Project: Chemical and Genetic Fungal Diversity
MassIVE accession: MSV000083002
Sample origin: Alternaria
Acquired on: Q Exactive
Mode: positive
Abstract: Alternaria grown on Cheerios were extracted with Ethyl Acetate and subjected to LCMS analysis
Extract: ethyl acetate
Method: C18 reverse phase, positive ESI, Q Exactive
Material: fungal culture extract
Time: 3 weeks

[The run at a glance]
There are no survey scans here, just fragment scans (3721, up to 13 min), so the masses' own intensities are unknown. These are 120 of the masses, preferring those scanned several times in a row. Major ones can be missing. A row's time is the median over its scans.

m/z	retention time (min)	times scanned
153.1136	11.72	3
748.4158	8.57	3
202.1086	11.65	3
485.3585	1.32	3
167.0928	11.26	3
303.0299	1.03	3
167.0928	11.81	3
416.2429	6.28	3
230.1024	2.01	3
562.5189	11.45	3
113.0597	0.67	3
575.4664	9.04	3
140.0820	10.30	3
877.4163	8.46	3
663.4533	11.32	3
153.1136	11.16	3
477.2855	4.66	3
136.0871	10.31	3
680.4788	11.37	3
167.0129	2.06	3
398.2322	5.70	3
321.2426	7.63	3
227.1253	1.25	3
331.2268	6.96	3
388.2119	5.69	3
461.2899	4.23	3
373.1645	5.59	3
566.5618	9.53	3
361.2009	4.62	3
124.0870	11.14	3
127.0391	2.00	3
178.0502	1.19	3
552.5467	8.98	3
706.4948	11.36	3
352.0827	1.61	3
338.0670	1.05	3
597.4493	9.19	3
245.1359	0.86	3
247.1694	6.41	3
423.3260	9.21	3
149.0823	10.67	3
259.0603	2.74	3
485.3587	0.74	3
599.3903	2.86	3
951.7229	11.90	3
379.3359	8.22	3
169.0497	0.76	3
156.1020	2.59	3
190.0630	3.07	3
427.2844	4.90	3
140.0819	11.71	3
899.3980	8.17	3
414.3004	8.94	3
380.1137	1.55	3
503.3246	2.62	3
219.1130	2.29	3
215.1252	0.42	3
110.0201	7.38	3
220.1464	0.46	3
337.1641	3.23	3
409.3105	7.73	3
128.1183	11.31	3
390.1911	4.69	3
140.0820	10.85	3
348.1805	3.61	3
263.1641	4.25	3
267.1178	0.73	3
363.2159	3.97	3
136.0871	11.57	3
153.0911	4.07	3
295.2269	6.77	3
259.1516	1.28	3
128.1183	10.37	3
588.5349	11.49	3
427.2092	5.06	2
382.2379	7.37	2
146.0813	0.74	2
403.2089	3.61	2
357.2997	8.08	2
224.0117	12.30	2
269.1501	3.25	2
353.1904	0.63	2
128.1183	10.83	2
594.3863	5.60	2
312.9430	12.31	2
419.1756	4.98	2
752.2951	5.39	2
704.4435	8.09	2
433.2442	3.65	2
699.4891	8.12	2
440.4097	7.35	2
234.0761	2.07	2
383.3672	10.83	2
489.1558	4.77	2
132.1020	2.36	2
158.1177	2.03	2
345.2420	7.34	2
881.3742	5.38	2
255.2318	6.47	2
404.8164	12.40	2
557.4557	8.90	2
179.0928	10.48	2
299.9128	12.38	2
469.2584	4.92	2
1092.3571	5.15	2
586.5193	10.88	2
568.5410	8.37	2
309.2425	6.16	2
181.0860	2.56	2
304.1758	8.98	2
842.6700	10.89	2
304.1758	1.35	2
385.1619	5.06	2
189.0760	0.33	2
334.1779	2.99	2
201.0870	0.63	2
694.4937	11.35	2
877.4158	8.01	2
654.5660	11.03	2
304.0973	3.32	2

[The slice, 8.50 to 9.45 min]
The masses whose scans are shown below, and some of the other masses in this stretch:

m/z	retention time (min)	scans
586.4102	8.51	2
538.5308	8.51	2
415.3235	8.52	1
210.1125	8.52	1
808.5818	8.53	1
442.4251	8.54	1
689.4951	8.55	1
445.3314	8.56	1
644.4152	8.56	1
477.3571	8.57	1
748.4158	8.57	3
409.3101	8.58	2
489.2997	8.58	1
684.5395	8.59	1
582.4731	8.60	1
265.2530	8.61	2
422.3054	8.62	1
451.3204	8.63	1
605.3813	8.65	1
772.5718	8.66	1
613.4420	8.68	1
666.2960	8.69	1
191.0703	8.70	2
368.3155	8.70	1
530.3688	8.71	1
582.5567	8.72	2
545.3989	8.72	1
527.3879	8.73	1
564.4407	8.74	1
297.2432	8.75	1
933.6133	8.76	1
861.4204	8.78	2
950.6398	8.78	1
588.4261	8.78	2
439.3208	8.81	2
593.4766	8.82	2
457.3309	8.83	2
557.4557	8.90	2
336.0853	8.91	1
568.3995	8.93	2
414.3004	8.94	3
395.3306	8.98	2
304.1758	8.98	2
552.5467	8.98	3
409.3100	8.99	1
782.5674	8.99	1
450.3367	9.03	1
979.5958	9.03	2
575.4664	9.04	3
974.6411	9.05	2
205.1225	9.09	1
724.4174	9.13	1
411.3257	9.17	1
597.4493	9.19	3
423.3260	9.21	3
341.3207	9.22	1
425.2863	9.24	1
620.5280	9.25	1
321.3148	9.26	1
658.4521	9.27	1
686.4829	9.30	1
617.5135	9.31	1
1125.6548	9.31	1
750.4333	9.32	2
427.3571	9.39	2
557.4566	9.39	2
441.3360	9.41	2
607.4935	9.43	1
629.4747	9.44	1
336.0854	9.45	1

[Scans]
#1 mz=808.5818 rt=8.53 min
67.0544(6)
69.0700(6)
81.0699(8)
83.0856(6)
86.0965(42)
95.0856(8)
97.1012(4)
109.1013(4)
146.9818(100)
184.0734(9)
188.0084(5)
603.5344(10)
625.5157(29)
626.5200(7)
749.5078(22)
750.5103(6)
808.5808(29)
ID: Ion C44H84NNaO8P+, likely [M+Na]+ of C44H84NO8P; structure open. Estimated probability 0.70.
Peaks:
- 808.5808 C44H84NNaO8P+ (precursor)
- 749.5078 C41H75NaO8P+ (loss of C3H9N)
- 188.0084 C4H8NNaO4P+
- 146.9818 C2H5NaO4P+
- 109.1013 C8H13+
- 97.1012 C7H13+
- 95.0856 C7H11+
- 86.0965 C5H12N+
- 83.0856 C6H11+
- 81.0699 C6H9+
- 69.0700 C5H9+
- 67.0544 C5H7+

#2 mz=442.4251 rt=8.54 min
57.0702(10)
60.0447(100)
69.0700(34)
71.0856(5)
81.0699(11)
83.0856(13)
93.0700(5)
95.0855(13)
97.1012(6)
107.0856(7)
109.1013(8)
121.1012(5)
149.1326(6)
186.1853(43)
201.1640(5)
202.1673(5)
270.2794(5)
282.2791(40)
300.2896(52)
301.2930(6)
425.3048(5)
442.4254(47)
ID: Tentatively the lipid Cer 27:0;O2 (C27H55NO3, [M+H]+). Estimated probability 0.51.
Peaks:
- 442.4254 C27H56NO3+ (precursor)
- 300.2896 C18H38NO2+
- 282.2791 C18H36NO+
- 270.2794 C17H36NO+
- 201.1640 C15H21+
- 186.1853 C11H24NO+
- 149.1326 C11H17+
- 121.1012 C9H13+
- 109.1013 C8H13+
- 107.0856 C8H11+
- 97.1012 C7H13+
- 95.0855 C7H11+
- 93.0700 C7H9+
- 83.0856 C6H11+
- 81.0699 C6H9+
- 71.0856 C5H11+
- 69.0700 C5H9+
- 60.0447 C2H6NO+
- 57.0702 C4H9+

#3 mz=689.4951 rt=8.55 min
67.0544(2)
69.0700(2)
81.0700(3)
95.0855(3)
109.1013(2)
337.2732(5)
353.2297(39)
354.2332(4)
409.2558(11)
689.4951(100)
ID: Ion formula probably C39H70NaO8+. Another ion of the same compound would help confirm this. Estimated probability 0.64.
Peaks:
- 689.4951 C39H70NaO8+ (precursor)
- 409.2558 C21H38NaO6+
- 353.2297 C18H34NaO5+
- 337.2732 C21H37O3+
- 109.1013 C8H13+
- 95.0855 C7H11+
- 81.0700 C6H9+
- 69.0700 C5H9+
- 67.0544 C5H7+

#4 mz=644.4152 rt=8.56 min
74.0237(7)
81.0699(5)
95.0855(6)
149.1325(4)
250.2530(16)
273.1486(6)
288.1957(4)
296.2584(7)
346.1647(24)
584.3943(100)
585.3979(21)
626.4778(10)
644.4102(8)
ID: Ion formula probably C37H58NO8+. Estimated probability 0.82.
Peaks:
- 644.4102 C37H58NO8+ (precursor)
- 584.3943 C35H54NO6+ (loss of C2H4O2)
- 346.1647 C19H24NO5+
- 296.2584 C18H34NO2+
- 288.1957 C18H26NO2+
- 273.1486 C17H21O3+
- 250.2530 C17H32N+
- 149.1325 C11H17+
- 95.0855 C7H11+
- 81.0699 C6H9+
- 74.0237 C2H4NO2+

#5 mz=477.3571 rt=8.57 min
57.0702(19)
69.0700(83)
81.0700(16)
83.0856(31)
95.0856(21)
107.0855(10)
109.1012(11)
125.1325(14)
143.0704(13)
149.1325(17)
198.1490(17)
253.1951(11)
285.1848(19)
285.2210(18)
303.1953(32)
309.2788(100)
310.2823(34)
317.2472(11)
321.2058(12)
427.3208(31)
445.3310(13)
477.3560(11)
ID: Ion C29H49O5+, likely [M+H]+ of C29H48O5; structure open. Estimated probability 0.75.
Peaks:
- 477.3560 C29H49O5+ (precursor)
- 445.3310 C28H45O4+ (loss of CH4O)
- 427.3208 C28H43O3+
- 321.2058 C19H29O4+
- 317.2472 C21H33O2+
- 309.2788 C20H37O2+
- 303.1953 C19H27O3+
- 285.2210 C20H29O+
- 253.1951 C19H25+
- 149.1325 C11H17+
- 143.0704 C7H11O3+
- 125.1325 C9H17+
- 109.1012 C8H13+
- 107.0855 C8H11+
- 95.0856 C7H11+
- 83.0856 C6H11+
- 81.0700 C6H9+
- 69.0700 C5H9+
- 57.0702 C4H9+

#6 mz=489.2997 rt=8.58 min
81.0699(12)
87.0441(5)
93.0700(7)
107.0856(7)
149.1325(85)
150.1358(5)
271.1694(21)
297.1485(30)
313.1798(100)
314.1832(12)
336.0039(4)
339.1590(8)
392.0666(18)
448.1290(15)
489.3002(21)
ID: Formula candidates: C32H41O4+, score 0.81. If right, neutral C32H40O4, [M+H]+. Assuming C32H41O4+: assigned ions: 339.1590 C21H23O4+, 313.1798 C20H25O3+, 297.1485 C19H21O3+, 271.1694 C18H23O2+, 149.1325 C11H17+, 107.0856 C8H11+, 93.0700 C7H9+, 87.0441 C4H7O2+, 81.0699 C6H9+.

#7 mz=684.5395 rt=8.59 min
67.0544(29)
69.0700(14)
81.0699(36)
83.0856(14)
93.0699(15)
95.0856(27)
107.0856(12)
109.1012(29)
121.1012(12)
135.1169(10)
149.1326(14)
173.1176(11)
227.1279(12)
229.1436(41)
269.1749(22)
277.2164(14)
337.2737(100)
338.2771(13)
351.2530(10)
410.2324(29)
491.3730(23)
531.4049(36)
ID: Ion formula probably C39H74NO8+. This scan alone may not settle the call. Estimated probability 0.73.
Peaks:
- 351.2530 C21H35O4+
- 337.2737 C21H37O3+
- 277.2164 C18H29O2+
- 269.1749 C15H25O4+
- 229.1436 C12H21O4+
- 227.1279 C12H19O4+
- 173.1176 C9H17O3+
- 149.1326 C11H17+
- 135.1169 C10H15+
- 121.1012 C9H13+
- 109.1012 C8H13+
- 107.0856 C8H11+
- 95.0856 C7H11+
- 93.0699 C7H9+
- 83.0856 C6H11+
- 81.0699 C6H9+
- 69.0700 C5H9+
- 67.0544 C5H7+

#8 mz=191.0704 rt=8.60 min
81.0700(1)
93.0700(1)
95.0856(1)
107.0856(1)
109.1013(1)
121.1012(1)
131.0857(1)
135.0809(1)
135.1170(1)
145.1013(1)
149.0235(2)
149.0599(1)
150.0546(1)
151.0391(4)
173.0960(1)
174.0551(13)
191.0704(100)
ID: Reads as calcium adduct ion (CaC5H15N2O3+). Estimated probability 0.57.

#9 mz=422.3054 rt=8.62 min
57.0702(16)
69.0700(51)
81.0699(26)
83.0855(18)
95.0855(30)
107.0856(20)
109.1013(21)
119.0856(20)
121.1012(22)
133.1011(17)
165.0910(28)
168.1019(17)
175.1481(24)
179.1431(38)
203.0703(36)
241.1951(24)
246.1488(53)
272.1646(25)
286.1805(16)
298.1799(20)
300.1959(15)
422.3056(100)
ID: Ion formula probably C28H40NO2+. Estimated probability 0.77.
Peaks:
- 422.3056 C28H40NO2+ (precursor)
- 300.1959 C19H26NO2+
- 298.1799 C19H24NO2+
- 286.1805 C18H24NO2+
- 272.1646 C17H22NO2+
- 246.1488 C15H20NO2+
- 241.1951 C18H25+
- 179.1431 C12H19O+
- 175.1481 C13H19+
- 168.1019 C9H14NO2+
- 165.0910 C10H13O2+
- 133.1011 C10H13+
- 121.1012 C9H13+
- 119.0856 C9H11+
- 109.1013 C8H13+
- 107.0856 C8H11+
- 95.0855 C7H11+
- 83.0855 C6H11+
- 81.0699 C6H9+
- 69.0700 C5H9+
- 57.0702 C4H9+

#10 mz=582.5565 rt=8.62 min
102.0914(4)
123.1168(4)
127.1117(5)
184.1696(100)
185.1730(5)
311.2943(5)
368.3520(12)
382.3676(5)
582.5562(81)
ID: Ion formula probably C35H72N3O3+. This scan alone may not settle the call. Estimated probability 0.71.
Peaks:
- 582.5562 C35H72N3O3+ (precursor)
- 382.3676 C24H48NO2+
- 368.3520 C23H46NO2+
- 311.2943 C20H39O2+
- 184.1696 C11H22NO+
- 127.1117 C8H15O+
- 123.1168 C9H15+
- 102.0914 C5H12NO+

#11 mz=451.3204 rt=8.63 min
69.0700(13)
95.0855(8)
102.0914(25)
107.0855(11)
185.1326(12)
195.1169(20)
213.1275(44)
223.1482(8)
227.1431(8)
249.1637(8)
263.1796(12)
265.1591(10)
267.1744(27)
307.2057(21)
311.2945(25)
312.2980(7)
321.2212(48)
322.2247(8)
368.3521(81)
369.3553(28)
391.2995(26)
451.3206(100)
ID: Ion formula probably C30H43O3+. Estimated probability 0.73.
Peaks:
- 451.3206 C30H43O3+ (precursor)
- 391.2995 C28H39O+ (loss of C2H4O2)
- 321.2212 C23H29O+
- 307.2057 C22H27O+
- 267.1744 C19H23O+
- 265.1591 C19H21O+
- 263.1796 C20H23+
- 249.1637 C19H21+
- 227.1431 C16H19O+
- 223.1482 C17H19+
- 213.1275 C15H17O+
- 195.1169 C15H15+
- 185.1326 C14H17+
- 107.0855 C8H11+
- 95.0855 C7H11+
- 69.0700 C5H9+

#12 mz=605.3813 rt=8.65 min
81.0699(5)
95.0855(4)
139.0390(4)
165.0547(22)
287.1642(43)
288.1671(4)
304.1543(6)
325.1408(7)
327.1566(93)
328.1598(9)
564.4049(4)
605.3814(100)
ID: Ion C36H54NaO6+, likely [M+Na]+ of C36H54O6; structure open. Estimated probability 0.82.
Peaks:
- 605.3814 C36H54NaO6+ (precursor)
- 327.1566 C18H24NaO4+
- 325.1408 C18H22NaO4+
- 287.1642 C18H23O3+
- 165.0547 C9H9O3+
- 139.0390 C7H7O3+
- 95.0855 C7H11+
- 81.0699 C6H9+

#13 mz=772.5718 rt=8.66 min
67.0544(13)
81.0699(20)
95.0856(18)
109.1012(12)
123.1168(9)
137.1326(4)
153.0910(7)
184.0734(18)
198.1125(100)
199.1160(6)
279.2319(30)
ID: Fragments with one fitting formula: 153.0910 C9H13O2+, 123.1168 C9H15+, 109.1012 C8H13+, 95.0856 C7H11+, 81.0699 C6H9+, 67.0544 C5H7+.

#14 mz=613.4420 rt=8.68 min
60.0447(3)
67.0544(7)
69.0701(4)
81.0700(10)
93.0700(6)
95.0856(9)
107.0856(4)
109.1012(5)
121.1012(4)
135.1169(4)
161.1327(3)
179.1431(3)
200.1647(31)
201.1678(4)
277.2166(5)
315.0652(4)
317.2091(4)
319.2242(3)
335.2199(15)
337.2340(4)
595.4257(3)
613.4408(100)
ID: Ion formula probably C33H61N2O8+. This scan alone may not settle the call. Estimated probability 0.78.
Peaks:
- 613.4408 C33H61N2O8+ (precursor)
- 337.2340 C15H33N2O6+
- 277.2166 C18H29O2+
- 200.1647 C11H22NO2+
- 179.1431 C12H19O+
- 161.1327 C12H17+
- 135.1169 C10H15+
- 121.1012 C9H13+
- 109.1012 C8H13+
- 107.0856 C8H11+
- 95.0856 C7H11+
- 93.0700 C7H9+
- 81.0700 C6H9+
- 69.0701 C5H9+
- 67.0544 C5H7+
- 60.0447 C2H6NO+

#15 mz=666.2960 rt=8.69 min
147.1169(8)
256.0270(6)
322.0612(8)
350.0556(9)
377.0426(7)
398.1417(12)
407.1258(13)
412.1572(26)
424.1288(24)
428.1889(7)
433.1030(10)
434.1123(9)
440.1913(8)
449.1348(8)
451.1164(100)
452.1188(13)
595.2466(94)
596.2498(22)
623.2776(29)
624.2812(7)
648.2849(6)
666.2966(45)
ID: Fragments with one fitting formula: 147.1169 C11H15+.

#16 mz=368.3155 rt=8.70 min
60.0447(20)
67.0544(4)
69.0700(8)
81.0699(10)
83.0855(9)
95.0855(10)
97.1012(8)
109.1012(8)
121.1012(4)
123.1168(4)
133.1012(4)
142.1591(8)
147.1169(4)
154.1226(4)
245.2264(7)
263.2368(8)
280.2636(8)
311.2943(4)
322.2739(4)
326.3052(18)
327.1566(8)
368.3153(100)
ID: Ion C22H42NO3+, likely [M+H]+ of C22H41NO3; structure open. Estimated probability 0.73.
Peaks:
- 368.3153 C22H42NO3+ (precursor)
- 326.3052 C20H40NO2+ (loss of C2H2O)
- 322.2739 C20H36NO2+ (loss of C2H6O)
- 311.2943 C20H39O2+ (loss of C2H3NO)
- 280.2636 C18H34NO+ (loss of C4H8O2)
- 263.2368 C18H31O+
- 154.1226 C9H16NO+
- 147.1169 C11H15+
- 142.1591 C9H20N+
- 133.1012 C10H13+
- 123.1168 C9H15+
- 121.1012 C9H13+
- 109.1012 C8H13+
- 97.1012 C7H13+
- 95.0855 C7H11+
- 83.0855 C6H11+
- 81.0699 C6H9+
- 69.0700 C5H9+
- 67.0544 C5H7+
- 60.0447 C2H6NO+

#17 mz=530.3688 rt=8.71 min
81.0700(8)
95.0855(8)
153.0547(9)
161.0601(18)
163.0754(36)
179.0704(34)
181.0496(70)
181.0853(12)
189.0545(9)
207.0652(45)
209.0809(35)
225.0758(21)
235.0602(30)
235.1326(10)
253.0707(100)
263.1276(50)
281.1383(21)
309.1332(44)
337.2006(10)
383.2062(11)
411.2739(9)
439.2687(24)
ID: Ion C28H52NO8+, likely [M+NH4]+ of C28H48O8; structure open. Estimated probability 0.86.
Peaks:
- 411.2739 C23H39O6+
- 281.1383 C15H21O5+
- 263.1276 C15H19O4+
- 253.0707 C12H13O6+
- 235.1326 C14H19O3+
- 235.0602 C12H11O5+
- 225.0758 C11H13O5+
- 209.0809 C11H13O4+
- 207.0652 C11H11O4+
- 189.0545 C11H9O3+
- 181.0853 C10H13O3+
- 181.0496 C9H9O4+
- 179.0704 C10H11O3+
- 163.0754 C10H11O2+
- 161.0601 C10H9O2+
- 153.0547 C8H9O3+
- 95.0855 C7H11+
- 81.0700 C6H9+

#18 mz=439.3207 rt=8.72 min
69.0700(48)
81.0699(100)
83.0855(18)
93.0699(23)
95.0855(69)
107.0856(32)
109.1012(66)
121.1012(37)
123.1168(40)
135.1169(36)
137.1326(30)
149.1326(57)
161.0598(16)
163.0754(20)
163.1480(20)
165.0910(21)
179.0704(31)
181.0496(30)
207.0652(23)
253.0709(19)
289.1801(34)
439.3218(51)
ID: Composition C29H43O3+; not identified further. This scan alone may not settle the call. Estimated probability 0.96.
Peaks:
- 439.3218 C29H43O3+ (precursor)
- 289.1801 C18H25O3+
- 179.0704 C10H11O3+
- 165.0910 C10H13O2+
- 163.1480 C12H19+
- 163.0754 C10H11O2+
- 161.0598 C10H9O2+
- 149.1326 C11H17+
- 137.1326 C10H17+
- 135.1169 C10H15+
- 123.1168 C9H15+
- 121.1012 C9H13+
- 109.1012 C8H13+
- 107.0856 C8H11+
- 95.0855 C7H11+
- 93.0699 C7H9+
- 83.0855 C6H11+
- 81.0699 C6H9+
- 69.0700 C5H9+

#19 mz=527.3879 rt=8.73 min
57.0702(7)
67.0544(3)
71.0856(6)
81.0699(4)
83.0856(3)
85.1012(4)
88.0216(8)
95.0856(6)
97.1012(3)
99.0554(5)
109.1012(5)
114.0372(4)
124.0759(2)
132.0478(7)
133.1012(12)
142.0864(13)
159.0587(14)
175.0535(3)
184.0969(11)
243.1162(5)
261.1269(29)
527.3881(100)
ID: Ion formula probably C29H55N2O4S+. Estimated probability 0.59.
Peaks:
- 527.3881 C29H55N2O4S+ (precursor)
- 184.0969 C9H14NO3+
- 159.0587 C6H11N2OS+
- 142.0864 C7H12NO2+
- 133.1012 C10H13+
- 132.0478 C5H10NOS+
- 124.0759 C7H10NO+
- 114.0372 C5H8NS+
- 109.1012 C8H13+
- 99.0554 C4H7N2O+
- 97.1012 C7H13+
- 95.0856 C7H11+
- 88.0216 C3H6NS+
- 85.1012 C6H13+
- 83.0856 C6H11+
- 81.0699 C6H9+
- 71.0856 C5H11+
- 67.0544 C5H7+
- 57.0702 C4H9+

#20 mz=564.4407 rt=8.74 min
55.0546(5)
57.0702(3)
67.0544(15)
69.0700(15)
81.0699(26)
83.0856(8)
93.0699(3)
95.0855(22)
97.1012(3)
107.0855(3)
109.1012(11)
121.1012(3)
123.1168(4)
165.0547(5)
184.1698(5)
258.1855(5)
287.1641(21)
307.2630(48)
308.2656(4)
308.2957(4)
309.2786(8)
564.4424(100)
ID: Formula candidates: C37H58NO3+, score 0.85. Assuming C37H58NO3+: assigned product ions: 309.2786 C20H37O2+, 308.2957 C20H38NO+, 307.2630 C20H35O2+, 287.1641 C18H23O3+, 258.1855 C17H24NO+, 184.1698 C11H22NO+, 165.0547 C9H9O3+, 123.1168 C9H15+, 121.1012 C9H13+, 109.1012 C8H13+, 107.0855 C8H11+, 97.1012 C7H13+, 95.0855 C7H11+, 93.0699 C7H9+, 83.0856 C6H11+, 81.0699 C6H9+, 69.0700 C5H9+, 67.0544 C5H7+, 57.0702 C4H9+, 55.0546 C4H7+.

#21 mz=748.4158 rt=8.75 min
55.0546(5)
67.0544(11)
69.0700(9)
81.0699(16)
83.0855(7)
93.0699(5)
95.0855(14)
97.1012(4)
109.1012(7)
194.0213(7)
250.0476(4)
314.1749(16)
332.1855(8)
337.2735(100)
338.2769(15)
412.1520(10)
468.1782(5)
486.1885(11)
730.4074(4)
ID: Formula candidates: C42H58N3O9+, score 0.32. Fragments with one fitting formula: 109.1012 C8H13+, 95.0855 C7H11+, 83.0855 C6H11+, 81.0699 C6H9+, 69.0700 C5H9+, 67.0544 C5H7+.

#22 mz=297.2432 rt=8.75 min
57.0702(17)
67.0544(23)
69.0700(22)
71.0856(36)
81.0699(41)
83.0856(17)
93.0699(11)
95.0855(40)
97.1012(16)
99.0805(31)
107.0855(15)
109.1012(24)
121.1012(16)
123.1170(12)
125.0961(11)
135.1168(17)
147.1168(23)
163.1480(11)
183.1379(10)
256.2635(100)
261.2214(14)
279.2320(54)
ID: Composition C18H33O3+; not identified further. Estimated probability 1.00.
Peaks:
- 279.2320 C18H31O2+ (loss of H2O)
- 261.2214 C18H29O+ (loss of 2 H2O)
- 183.1379 C11H19O2+
- 163.1480 C12H19+
- 147.1168 C11H15+
- 135.1168 C10H15+
- 125.0961 C8H13O+
- 123.1170 C9H15+
- 121.1012 C9H13+
- 109.1012 C8H13+
- 107.0855 C8H11+
- 99.0805 C6H11O+
- 97.1012 C7H13+
- 95.0855 C7H11+
- 93.0699 C7H9+
- 83.0856 C6H11+
- 81.0699 C6H9+
- 71.0856 C5H11+
- 69.0700 C5H9+
- 67.0544 C5H7+
- 57.0702 C4H9+

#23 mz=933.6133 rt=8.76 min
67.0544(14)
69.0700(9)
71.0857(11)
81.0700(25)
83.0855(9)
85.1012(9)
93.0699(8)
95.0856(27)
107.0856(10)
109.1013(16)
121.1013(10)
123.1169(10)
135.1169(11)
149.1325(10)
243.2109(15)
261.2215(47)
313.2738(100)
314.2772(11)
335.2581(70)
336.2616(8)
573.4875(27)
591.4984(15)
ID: Fragments with one fitting formula: 149.1325 C11H17+, 135.1169 C10H15+, 123.1169 C9H15+, 121.1013 C9H13+, 109.1013 C8H13+, 107.0856 C8H11+, 95.0856 C7H11+, 93.0699 C7H9+, 85.1012 C6H13+, 83.0855 C6H11+, 81.0700 C6H9+, 71.0857 C5H11+, 69.0700 C5H9+, 67.0544 C5H7+.

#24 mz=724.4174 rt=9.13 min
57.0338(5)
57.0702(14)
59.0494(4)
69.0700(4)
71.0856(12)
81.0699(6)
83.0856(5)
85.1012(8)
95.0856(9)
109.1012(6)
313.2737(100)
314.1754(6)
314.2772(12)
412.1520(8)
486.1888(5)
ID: Formula candidates: C40H58N3O9+, score 0.32. Fragments with one fitting formula: 109.1012 C8H13+, 95.0856 C7H11+, 85.1012 C6H13+, 83.0856 C6H11+, 81.0699 C6H9+, 71.0856 C5H11+, 57.0702 C4H9+.

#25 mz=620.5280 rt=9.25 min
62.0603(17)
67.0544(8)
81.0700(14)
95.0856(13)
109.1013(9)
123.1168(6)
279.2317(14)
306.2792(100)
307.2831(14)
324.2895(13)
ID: Ion formula probably C38H70NO5+. Estimated probability 0.87.
Peaks:
- 324.2895 C20H38NO2+
- 306.2792 C20H36NO+
- 279.2317 C18H31O2+
- 123.1168 C9H15+
- 109.1013 C8H13+
- 95.0856 C7H11+
- 81.0700 C6H9+
- 67.0544 C5H7+
- 62.0603 C2H8NO+

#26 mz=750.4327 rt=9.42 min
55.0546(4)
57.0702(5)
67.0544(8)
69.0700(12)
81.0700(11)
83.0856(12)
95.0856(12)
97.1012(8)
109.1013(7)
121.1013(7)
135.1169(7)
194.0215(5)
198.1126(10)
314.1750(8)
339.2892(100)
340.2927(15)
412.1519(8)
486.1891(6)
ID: Formula candidates: C42H60N3O9+, score 0.65. If right, neutral C42H59N3O9, [M+H]+. Assuming C42H60N3O9+: fragments: 339.2892 C21H39O3+, 314.1750 C19H24NO3+, 198.1126 C10H16NO3+, 135.1169 C10H15+, 121.1013 C9H13+, 109.1013 C8H13+, 97.1012 C7H13+, 95.0856 C7H11+, 83.0856 C6H11+, 81.0700 C6H9+, 69.0700 C5H9+, 67.0544 C5H7+, 57.0702 C4H9+, 55.0546 C4H7+.

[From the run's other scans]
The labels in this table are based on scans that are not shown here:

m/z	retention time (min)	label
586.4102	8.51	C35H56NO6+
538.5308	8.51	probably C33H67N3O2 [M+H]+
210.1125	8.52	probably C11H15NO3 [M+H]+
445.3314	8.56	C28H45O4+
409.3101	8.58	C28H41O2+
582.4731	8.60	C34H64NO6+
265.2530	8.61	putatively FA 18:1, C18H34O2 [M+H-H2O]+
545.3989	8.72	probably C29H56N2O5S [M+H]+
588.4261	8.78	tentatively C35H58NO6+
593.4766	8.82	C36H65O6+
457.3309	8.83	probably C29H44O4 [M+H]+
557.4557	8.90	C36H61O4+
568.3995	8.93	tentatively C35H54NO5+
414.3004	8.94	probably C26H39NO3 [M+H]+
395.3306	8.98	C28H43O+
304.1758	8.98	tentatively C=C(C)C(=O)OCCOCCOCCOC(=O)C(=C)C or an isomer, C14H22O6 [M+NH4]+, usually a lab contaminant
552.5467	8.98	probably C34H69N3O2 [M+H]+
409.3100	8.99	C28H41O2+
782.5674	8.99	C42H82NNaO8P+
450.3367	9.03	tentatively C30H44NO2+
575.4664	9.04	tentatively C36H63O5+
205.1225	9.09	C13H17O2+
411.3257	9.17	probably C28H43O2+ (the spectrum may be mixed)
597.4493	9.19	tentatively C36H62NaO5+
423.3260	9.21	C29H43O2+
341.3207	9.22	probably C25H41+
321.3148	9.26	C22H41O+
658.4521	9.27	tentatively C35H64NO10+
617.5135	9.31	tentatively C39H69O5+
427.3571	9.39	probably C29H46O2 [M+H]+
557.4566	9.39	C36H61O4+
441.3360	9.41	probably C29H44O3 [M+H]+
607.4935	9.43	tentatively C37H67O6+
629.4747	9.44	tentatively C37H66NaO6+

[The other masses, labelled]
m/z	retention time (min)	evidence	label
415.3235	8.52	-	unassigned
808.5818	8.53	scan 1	probably C44H84NO8P [M+Na]+
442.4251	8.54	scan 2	tentatively Cer 27:0;O2, C27H55NO3 [M+H]+
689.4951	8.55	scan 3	tentatively C39H70NaO8+
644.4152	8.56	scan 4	tentatively C37H58NO8+
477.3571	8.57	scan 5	probably C29H48O5 [M+H]+
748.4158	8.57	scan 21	unassigned
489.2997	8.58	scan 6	unassigned
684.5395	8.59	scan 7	tentatively C39H74NO8+
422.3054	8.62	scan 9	tentatively C28H40NO2+
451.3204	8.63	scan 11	tentatively C30H43O3+
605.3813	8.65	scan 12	probably C36H54O6 [M+Na]+
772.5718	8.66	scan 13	unassigned
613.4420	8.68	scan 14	tentatively C33H61N2O8+
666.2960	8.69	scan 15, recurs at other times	unassigned (perhaps background, or a peak's tail)
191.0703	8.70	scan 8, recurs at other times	probably a calcium adduct ion (perhaps background, or a peak's tail)
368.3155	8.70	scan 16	probably C22H41NO3 [M+H]+
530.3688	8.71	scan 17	probably C28H48O8 [M+NH4]+
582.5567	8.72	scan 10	tentatively C35H72N3O3+
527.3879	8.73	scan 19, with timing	probably [M+H-H2O]+ of the molecule that gives 545.3989 (C29H56N2O5S)
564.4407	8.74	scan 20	unassigned
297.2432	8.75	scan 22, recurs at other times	C18H33O3+ (perhaps background, or a peak's tail)
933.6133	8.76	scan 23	unassigned
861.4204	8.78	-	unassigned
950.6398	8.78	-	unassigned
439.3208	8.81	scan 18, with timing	probably [M+H-H2O]+ of the molecule that gives 457.3309 (C29H44O4)
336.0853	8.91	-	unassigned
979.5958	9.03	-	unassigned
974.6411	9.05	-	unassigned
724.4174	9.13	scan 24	unassigned
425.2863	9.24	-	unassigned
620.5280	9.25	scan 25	tentatively C38H70NO5+
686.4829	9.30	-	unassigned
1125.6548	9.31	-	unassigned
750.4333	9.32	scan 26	unassigned
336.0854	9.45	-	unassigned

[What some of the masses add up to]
- At 8.72 min, 2 masses probably come from one molecule, C29H56N2O5S: 545.3989 [M+H]+ and 527.3879 [M+H-H2O]+.
- At 8.83 min, 2 masses probably come from one molecule, C29H44O4: 457.3309 [M+H]+ and 439.3208 [M+H-H2O]+.